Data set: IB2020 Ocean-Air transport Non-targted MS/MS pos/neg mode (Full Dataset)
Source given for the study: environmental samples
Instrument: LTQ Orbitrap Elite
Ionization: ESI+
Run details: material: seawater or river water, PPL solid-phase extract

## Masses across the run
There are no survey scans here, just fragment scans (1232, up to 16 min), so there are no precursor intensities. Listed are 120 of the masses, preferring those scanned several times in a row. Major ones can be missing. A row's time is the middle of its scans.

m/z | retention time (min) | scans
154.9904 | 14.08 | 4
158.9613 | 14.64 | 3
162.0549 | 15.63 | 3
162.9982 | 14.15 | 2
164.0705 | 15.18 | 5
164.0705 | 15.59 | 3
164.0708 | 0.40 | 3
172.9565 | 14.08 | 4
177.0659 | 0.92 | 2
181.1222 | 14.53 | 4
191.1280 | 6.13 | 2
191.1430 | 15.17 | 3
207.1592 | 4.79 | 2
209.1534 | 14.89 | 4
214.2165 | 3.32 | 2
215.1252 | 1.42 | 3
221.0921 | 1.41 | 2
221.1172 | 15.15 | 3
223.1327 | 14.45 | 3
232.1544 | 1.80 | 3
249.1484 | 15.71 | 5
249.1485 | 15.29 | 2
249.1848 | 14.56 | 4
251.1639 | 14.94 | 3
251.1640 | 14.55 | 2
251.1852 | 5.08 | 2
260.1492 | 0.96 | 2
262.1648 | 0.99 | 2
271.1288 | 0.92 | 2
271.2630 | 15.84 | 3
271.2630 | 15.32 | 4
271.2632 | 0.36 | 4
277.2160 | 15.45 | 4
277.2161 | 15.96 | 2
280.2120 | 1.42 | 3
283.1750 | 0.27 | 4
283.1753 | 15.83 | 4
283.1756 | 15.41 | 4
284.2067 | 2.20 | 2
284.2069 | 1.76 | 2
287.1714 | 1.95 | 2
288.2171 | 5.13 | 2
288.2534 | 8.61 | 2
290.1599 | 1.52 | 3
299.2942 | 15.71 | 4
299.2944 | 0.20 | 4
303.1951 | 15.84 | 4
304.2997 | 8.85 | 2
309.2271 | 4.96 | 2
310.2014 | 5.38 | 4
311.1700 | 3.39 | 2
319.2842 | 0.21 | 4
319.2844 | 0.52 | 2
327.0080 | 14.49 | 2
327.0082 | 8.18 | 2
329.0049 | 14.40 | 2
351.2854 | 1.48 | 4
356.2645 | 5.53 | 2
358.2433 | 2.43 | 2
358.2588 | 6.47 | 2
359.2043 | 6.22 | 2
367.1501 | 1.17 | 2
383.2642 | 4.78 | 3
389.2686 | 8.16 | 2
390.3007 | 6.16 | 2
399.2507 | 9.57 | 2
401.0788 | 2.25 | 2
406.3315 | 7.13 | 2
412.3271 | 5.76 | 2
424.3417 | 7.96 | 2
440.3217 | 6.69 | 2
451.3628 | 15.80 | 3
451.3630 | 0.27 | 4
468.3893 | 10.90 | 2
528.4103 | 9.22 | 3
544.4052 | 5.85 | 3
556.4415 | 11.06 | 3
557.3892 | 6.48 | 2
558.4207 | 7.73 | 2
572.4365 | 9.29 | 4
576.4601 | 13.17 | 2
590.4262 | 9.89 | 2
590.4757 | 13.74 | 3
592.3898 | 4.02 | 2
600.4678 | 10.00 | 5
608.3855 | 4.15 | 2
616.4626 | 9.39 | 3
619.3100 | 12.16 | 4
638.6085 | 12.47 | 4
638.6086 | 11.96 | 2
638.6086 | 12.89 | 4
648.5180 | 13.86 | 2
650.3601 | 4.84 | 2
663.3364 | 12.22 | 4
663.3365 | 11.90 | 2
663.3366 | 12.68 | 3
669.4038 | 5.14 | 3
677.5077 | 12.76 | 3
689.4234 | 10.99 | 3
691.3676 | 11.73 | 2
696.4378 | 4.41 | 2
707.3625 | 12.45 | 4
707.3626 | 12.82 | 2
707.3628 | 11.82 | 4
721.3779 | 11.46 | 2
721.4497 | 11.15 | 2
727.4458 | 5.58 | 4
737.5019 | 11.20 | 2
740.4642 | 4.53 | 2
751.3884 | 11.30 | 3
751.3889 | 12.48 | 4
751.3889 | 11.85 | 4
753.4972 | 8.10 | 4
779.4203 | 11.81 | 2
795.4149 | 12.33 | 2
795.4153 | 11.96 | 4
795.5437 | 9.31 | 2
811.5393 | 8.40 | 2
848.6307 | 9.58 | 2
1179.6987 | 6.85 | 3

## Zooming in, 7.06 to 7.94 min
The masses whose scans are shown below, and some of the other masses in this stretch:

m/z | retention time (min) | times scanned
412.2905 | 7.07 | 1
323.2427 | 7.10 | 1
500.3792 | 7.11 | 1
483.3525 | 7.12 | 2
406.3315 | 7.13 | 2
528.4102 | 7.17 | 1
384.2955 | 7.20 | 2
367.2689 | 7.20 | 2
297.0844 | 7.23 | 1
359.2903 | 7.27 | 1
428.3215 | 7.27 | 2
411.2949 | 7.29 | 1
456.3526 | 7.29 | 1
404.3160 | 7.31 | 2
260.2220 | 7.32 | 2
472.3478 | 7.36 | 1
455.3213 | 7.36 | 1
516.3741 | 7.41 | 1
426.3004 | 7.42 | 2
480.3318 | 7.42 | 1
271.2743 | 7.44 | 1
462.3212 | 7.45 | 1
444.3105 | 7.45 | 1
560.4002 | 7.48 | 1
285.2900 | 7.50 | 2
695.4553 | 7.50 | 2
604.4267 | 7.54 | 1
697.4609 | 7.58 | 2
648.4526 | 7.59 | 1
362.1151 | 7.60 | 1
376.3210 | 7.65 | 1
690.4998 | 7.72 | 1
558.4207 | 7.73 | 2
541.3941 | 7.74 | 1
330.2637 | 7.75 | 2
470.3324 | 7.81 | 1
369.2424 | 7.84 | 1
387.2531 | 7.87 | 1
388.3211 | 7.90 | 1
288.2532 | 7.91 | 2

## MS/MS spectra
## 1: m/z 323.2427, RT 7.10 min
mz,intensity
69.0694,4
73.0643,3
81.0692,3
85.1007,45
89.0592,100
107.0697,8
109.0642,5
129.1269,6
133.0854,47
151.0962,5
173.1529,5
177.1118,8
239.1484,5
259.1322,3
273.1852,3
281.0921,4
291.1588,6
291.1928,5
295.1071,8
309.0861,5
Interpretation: Likely formula C16H34O6 ([M+H]+, ion C16H35O6+). Class: Organooxygen compounds.
Structure candidates for C16H34O6 [M+H]+, most likely first:
  2-[2-[2-[2-(2-hexoxyethoxy)ethoxy]ethoxy]ethoxy]ethanol, CCCCCCOCCOCCOCCOCCOCCO: 0.49
  CC(C)CCCOCCOCCOCCOCCOCCO: 0.13
  CCC(C)CCOCCOCCOCCOCCOCCO: 0.10
  not listed: 0.28
Peaks:
  69.0694: C5H9+
  85.1007: C6H13+
  89.0592: C4H9O2+
  107.0697: C4H11O3+
  109.0642: C7H9O+
  129.1269: C8H17O+
  133.0854: C6H13O3+
  151.0962: C6H15O4+
  173.1529: C10H21O2+
  177.1118: C8H17O4+
  239.1484: C10H23O6+ loss of C6H12

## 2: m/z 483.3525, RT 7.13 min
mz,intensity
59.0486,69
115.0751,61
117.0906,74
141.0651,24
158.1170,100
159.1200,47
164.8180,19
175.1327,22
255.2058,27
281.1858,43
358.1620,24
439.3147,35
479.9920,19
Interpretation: Best ion formula, uncertain: C24H51O9+.

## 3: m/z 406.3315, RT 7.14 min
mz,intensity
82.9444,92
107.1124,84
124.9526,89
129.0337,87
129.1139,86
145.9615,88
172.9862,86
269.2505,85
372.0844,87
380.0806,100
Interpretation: Best ion formula, uncertain: C25H44NO3+.

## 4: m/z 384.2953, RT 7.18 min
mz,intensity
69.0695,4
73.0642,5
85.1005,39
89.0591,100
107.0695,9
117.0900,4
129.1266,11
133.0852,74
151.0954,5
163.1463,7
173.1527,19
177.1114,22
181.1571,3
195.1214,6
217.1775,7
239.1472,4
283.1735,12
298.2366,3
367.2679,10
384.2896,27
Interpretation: Likely formula C18H38O7 ([M+NH4]+, ion C18H42NO7+). Class: Organooxygen compounds.
Structure candidates for C18H38O7 [M+NH4]+, most likely first:
  CCCCCCOCCOCCOCCOCCOCCOCCO: 0.16
  CCC(C)CCOCCOCCOCCOCCOCCOCCO: 0.10
  CC(C)CCCOCCOCCOCCOCCOCCOCCO (in silico): 0.04
  not listed: 0.70
Peaks:
  69.0695: C5H9+
  73.0642: C4H9O+
  85.1005: C6H13+
  89.0591: C4H9O2+
  107.0695: C4H11O3+
  129.1266: C8H17O+
  133.0852: C6H13O3+
  151.0954: C6H15O4+
  173.1527: C10H21O2+
  177.1114: C8H17O4+
  195.1214: C8H19O5+
  239.1472: C10H23O6+
  283.1735: C12H27O7+
  367.2679: C18H39O7+ loss of NH3
  384.2896: precursor

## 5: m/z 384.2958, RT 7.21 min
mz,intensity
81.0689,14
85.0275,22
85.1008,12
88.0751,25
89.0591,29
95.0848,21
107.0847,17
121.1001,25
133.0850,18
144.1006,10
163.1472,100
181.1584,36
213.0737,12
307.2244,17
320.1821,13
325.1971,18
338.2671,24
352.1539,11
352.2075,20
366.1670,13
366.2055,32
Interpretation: Composition C18H42NO7+; not identified further. Class: Organooxygen compounds. A better scan would help confirm this.
Peaks:
  81.0689: C6H9+
  85.0275: C4H5O2+
  85.1008: C6H13+
  89.0591: C4H9O2+
  95.0848: C7H11+
  107.0847: C8H11+
  121.1001: C9H13+
  133.0850: C6H13O3+
  163.1472: C12H19+
  181.1584: C12H21O+

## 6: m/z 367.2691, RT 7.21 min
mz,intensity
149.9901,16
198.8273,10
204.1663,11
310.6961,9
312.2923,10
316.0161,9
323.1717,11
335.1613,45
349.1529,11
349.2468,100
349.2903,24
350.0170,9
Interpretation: Elutes with scan 4, and the two masses fit one molecule, C18H38O7, as [M+NH4]+ there and [M+H]+ here. So this ion is probably C18H39O7+.

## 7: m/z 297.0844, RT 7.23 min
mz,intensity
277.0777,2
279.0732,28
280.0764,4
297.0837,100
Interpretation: Flunixin, Cc1c(Nc2ncccc2C(=O)O)cccc1C(F)(F)F; C14H11F3N2O2, [M+H]+. No standard was run. Class: Benzene and substituted derivatives.
Structure candidates for C14H11F3N2O2 [M+H]+, most likely first:
  Flunixin, Cc1c(Nc2ncccc2C(=O)O)cccc1C(F)(F)F: 0.96
  not listed: 0.04
Peaks:
  277.0777: C14H11F2N2O2+ loss of HF
  279.0732: C14H10F3N2O+ loss of H2O
  297.0837: precursor

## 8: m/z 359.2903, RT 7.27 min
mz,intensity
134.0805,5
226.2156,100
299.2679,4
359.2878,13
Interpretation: Likely formula C19H38N2O4 ([M+H]+, ion C19H39N2O4+).
Structure candidates for C19H38N2O4 [M+H]+, most likely first:
  CCCCCCCCCCCC(=O)NCCN(CCO)CCC(=O)O: 0.40
  not listed: 0.60
Peaks:
  134.0805: C5H12NO3+
  226.2156: C14H28NO+
  359.2878: precursor

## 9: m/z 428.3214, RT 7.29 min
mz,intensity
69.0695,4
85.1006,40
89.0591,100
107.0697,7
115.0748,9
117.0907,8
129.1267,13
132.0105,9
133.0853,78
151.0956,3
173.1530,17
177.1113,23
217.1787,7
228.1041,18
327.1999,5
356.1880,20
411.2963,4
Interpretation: Likely formula C20H42O8 ([M+NH4]+, ion C20H46NO8+). Class: Organooxygen compounds.
Structure candidates for C20H42O8 [M+NH4]+, most likely first:
  CCCCCCOCCOCCOCCOCCOCCOCCOCCO: 0.47
  CCC(C)CCOCCOCCOCCOCCOCCOCCOCCO: 0.12
  not listed: 0.41
Peaks:
  85.1006: C6H13+
  89.0591: C4H9O2+
  107.0697: C4H11O3+
  115.0748: C6H11O2+
  117.0907: C6H13O2+
  129.1267: C8H17O+
  133.0853: C6H13O3+
  173.1530: C10H21O2+
  177.1113: C8H17O4+
  217.1787: C12H25O3+
  327.1999: C14H31O8+

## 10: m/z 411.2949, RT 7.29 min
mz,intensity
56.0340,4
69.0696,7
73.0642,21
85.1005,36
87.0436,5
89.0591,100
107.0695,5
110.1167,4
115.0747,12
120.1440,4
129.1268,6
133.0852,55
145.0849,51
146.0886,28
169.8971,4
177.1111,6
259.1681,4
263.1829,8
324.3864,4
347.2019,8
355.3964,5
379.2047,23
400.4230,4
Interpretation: Comes out with scan 9, and the two masses fit one molecule, C20H42O8, as [M+NH4]+ there and [M+H]+ here. That would make the ion C20H43O8+.
Structure candidates for C20H42O8 [M+H]+, most likely first:
  CCCCCCOCCOCCOCCOCCOCCOCCOCCO: 0.39
  CCC(C)CCOCCOCCOCCOCCOCCOCCOCCO: 0.06
  not listed: 0.55
Peaks:
  69.0696: C5H9+
  73.0642: C4H9O+
  85.1005: C6H13+
  87.0436: C4H7O2+
  89.0591: C4H9O2+
  107.0695: C4H11O3+
  115.0747: C6H11O2+
  129.1268: C8H17O+
  133.0852: C6H13O3+
  145.0849: C7H13O3+
  177.1111: C8H17O4+

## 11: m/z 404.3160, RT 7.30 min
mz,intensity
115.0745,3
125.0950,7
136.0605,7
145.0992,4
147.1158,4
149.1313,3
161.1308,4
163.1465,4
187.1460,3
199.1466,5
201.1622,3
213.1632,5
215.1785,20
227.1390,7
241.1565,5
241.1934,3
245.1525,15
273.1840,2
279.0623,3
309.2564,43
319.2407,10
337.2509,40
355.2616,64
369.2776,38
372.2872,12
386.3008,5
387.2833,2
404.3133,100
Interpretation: Tentatively COC(=O)CCC(C)C1CCC2C3CCC4CC(N)CCC4(C)C3CC(=O)C12C or a related isomer (C25H41NO3, [M+H]+). Class: Steroids and steroid derivatives.
Structure candidates, most likely first:
  COC(=O)CCC(C)C1CCC2C3CCC4CC(N)CCC4(C)C3CC(=O)C12C as [M+H]+: 0.32
  COC(=O)CCC(C)C1CCC2C3CCC4CCCCC4(C)C3=CC(=O)C12C as [M+NH4]+: 0.09
  not listed: 0.59
Peaks:
  115.0745: C6H11O2+
  125.0950: C8H13O+
  147.1158: C11H15+
  149.1313: C11H17+
  161.1308: C12H17+
  163.1465: C12H19+
  199.1466: C15H19+
  201.1622: C15H21+
  213.1632: C16H21+
  215.1785: C16H23+
  241.1934: C18H25+
  245.1525: C16H21O2+
  309.2564: C23H33+
  319.2407: C24H31+
  337.2509: C24H33O+
  355.2616: C24H35O2+
  369.2776: C25H37O2+ loss of H2O + NH3
  372.2872: C24H38NO2+ loss of CH4O
  404.3133: precursor

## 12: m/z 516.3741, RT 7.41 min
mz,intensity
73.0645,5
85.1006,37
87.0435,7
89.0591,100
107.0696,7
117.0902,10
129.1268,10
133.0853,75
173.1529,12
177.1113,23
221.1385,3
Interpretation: Level 3: related to the [M+NH4]+ ion of Polidocanol, CCCCCCCCCCCCOCCOCCOCCOCCOCCOCCOCCOCCOCCO, with -C6H12 (-84.0939 Da). (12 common, 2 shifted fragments) Ion C24H54NO10+, neutral C24H50O10. Reads as C6H12 fewer (shorter chain). The scaffold is a hypothesis.
Peaks:
  73.0645: C4H9O+
  85.1006: C6H13+
  87.0435: C4H7O2+
  89.0591: C4H9O2+
  107.0696: C4H11O3+
  117.0902: C6H13O2+
  129.1268: C8H17O+
  133.0853: C6H13O3+
  173.1529: C10H21O2+
  177.1113: C8H17O4+

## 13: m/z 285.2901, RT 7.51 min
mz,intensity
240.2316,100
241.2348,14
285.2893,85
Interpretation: Likely formula C17H36N2O ([M+H]+, ion C17H37N2O+).
Structure candidates for C17H36N2O [M+H]+, most likely first:
  N-[3-(Dimethylamino)propyl]dodecanamide, CCCCCCCCCCCC(=O)NCCCN(C)C: 0.28
  N-[2-(dimethylamino)ethyl]tridecanamide, CCCCCCCCCCCCC(=O)NCCN(C)C: 0.05
  N-[3-(ethylamino)propyl]dodecanamide, CCCCCCCCCCCC(=O)NCCCNCC: 0.04
  not listed: 0.63
Peaks:
  240.2316: C15H30NO+ loss of C2H7N
  285.2893: precursor

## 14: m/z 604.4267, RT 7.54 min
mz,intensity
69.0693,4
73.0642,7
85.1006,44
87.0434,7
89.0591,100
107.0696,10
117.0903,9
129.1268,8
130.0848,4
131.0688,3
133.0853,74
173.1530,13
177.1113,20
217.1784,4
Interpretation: Likely formula C28H58O12 ([M+NH4]+, ion C28H62NO12+). Class: Organooxygen compounds.
Structure candidates for C28H58O12 [M+NH4]+, most likely first:
  CCCCCCOCCOCCOCCOCCOCCOCCOCCOCCOCCOCCOCCO: 0.49
  CCC(C)CCOCCOCCOCCOCCOCCOCCOCCOCCOCCOCCOCCO (in silico): 0.04
  not listed: 0.47
Peaks:
  69.0693: C5H9+
  73.0642: C4H9O+
  85.1006: C6H13+
  87.0434: C4H7O2+
  89.0591: C4H9O2+
  107.0696: C4H11O3+
  117.0903: C6H13O2+
  129.1268: C8H17O+
  133.0853: C6H13O3+
  173.1530: C10H21O2+
  177.1113: C8H17O4+

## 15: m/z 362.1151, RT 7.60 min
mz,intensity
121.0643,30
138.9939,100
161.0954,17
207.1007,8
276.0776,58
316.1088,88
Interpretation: [M+H]+, C19H20ClNO4, CC(C)(Oc1ccc(CCNC(=O)c2ccc(Cl)cc2)cc1)C(=O)O, bezafibrate [level 2]. Class: Benzenoids > Benzene and substituted derivatives.
Peaks:
  121.0643: C8H9O+
  138.9939: C7H4ClO+ (piece *C(=O)c1ccc(Cl)cc1)
  161.0954: C11H13O+
  207.1007: C12H15O3+ (piece *CCc1ccc(OC(C)(C)C(=O)O)cc1)
  276.0776: C15H15ClNO2+ (piece *Oc1ccc(CCNC(=O)c2ccc(Cl)cc2)cc1)
  316.1088: C18H19ClNO2+ loss of CH2O2

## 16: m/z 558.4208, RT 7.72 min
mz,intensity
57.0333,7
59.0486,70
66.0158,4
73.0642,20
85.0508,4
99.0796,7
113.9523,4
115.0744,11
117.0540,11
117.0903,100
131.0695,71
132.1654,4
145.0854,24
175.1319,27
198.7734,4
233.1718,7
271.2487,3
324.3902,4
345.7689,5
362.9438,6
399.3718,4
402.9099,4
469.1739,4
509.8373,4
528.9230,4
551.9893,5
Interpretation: Tentatively PPG (9), CC(O)COC(C)COC(C)COC(C)COC(C)COC(C)COC(C)COC(C)COC(C)CO (C27H56O10, [M+NH4]+). Class: Organooxygen compounds. A better scan would help confirm this.
Structure candidates for C27H56O10 [M+NH4]+, most likely first:
  PPG (9), CC(O)COC(C)COC(C)COC(C)COC(C)COC(C)COC(C)COC(C)COC(C)CO: 0.65
  not listed: 0.35
Peaks:
  57.0333: C3H5O+
  59.0486: C3H7O+
  73.0642: C4H9O+
  99.0796: C6H11O+
  115.0744: C6H11O2+
  117.0540: C5H9O3+
  117.0903: C6H13O2+
  131.0695: C6H11O3+
  145.0854: C7H13O3+
  175.1319: C9H19O3+

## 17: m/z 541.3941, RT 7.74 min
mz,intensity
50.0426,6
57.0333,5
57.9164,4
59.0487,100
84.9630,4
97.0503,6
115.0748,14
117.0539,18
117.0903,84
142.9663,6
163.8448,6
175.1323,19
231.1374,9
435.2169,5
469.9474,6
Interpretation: Elutes with scan 16, and the two masses fit one molecule, C27H56O10, as [M+NH4]+ there and [M+H]+ here. Formula C27H56O10, ion [M+H]+. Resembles PPG (9) (CC(COC(C)COC(C)COC(C)COC(C)CO)OCC(C)OCC(C)OCC(C)OCC(C)O) but not peak for peak; possibly an isomer. Compound class: Organooxygen compounds.
Peaks:
  57.0333: C3H5O+
  59.0487: C3H7O+
  115.0748: C6H11O2+
  117.0903: C6H13O2+
  175.1323: C9H19O3+

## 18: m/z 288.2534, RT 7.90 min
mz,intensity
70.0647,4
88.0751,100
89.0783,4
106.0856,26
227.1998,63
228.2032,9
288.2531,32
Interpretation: Tentatively Lauryl diethanolamide, CCCCCCCCCCCC(=O)N(CCO)CCO or a related isomer (C16H33NO3, [M+H]+). Class: Fatty Acyls.
Peaks:
  70.0647: C4H8N+
  88.0751: C4H10NO+
  106.0856: C4H12NO2+
  227.1998: C14H27O2+ loss of C2H7NO
  288.2531: precursor

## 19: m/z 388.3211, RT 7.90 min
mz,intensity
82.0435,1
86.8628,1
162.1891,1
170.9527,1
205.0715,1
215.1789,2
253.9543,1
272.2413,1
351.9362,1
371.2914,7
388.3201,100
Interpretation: Composition C25H42NO2+; not identified further.

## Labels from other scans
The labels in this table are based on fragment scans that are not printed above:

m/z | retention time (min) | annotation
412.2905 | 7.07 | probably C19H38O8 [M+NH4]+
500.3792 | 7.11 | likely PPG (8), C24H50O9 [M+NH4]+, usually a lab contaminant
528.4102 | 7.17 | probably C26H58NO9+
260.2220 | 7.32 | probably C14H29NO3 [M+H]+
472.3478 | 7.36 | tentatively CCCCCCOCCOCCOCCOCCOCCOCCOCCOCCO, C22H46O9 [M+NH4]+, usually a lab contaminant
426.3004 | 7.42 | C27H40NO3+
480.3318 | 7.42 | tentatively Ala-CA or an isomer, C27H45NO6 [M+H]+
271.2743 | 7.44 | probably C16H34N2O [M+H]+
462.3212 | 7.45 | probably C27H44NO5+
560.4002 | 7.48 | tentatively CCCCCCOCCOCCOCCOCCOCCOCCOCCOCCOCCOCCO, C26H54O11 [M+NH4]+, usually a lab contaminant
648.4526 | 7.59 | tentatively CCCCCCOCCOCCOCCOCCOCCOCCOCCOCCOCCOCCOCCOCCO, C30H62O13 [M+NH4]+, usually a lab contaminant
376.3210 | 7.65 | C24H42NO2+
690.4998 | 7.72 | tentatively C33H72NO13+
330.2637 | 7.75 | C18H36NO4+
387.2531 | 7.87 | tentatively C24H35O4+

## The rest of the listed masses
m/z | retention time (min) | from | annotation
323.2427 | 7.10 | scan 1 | probably C16H34O6 [M+H]+
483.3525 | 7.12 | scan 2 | tentatively C24H51O9+
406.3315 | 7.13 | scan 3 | tentatively C25H44NO3+
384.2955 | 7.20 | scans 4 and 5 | probably C18H38O7 [M+NH4]+, in a PEG-type series, so probably a contaminant
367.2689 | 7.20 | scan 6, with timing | probably [M+H]+ of the molecule that gives 384.2955 (C18H38O7), in a PEG-type series, so probably a contaminant
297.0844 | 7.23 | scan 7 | Flunixin, C14H11F3N2O2 [M+H]+
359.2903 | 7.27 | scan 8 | probably C19H38N2O4 [M+H]+
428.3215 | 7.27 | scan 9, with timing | probably [M+NH4]+ of the molecule that gives 411.2949 (C20H42O8)
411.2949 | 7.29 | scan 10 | probably C20H42O8 [M+H]+
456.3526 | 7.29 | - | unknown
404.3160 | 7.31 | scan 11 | tentatively COC(=O)CCC(C)C1CCC2C3CCC4CC(N)CCC4(C)C3CC(=O)C12C or an isomer, C25H41NO3 [M+H]+
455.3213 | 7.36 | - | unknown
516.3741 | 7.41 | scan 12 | probably C24H50O10 [M+NH4]+, in a PEG-type series, so probably a contaminant
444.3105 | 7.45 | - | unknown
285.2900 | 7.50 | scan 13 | probably C17H36N2O [M+H]+
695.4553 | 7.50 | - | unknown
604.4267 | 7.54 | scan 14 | probably C28H58O12 [M+NH4]+, in a PEG-type series, so probably a contaminant
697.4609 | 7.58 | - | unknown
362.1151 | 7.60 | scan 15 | putatively bezafibrate, C19H20ClNO4 [M+H]+
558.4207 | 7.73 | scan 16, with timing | probably [M+NH4]+ of the molecule that gives 541.3941 (tentatively PPG (9) or an isomer), usually a lab contaminant
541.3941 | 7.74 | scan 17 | tentatively PPG (9) or an isomer, C27H56O10 [M+H]+, usually a lab contaminant
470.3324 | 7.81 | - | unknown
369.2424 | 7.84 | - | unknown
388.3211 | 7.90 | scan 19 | probably C25H42NO2+
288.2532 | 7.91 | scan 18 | tentatively Lauryl diethanolamide or an isomer, C16H33NO3 [M+H]+, usually a lab contaminant

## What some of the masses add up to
- At 7.20 min, 2 masses probably come from one molecule, C18H38O7, in a PEG-type series, so probably a contaminant: 384.2955 [M+NH4]+ and 367.2689 [M+H]+.
- At 7.29 min, 2 masses probably come from one molecule, C20H42O8: 411.2949 [M+H]+ and 428.3215 [M+NH4]+.
- At 7.74 min, 2 masses probably come from one molecule, tentatively PPG (9) or an isomer (C27H56O10), usually a lab contaminant: 541.3941 [M+H]+ and 558.4207 [M+NH4]+.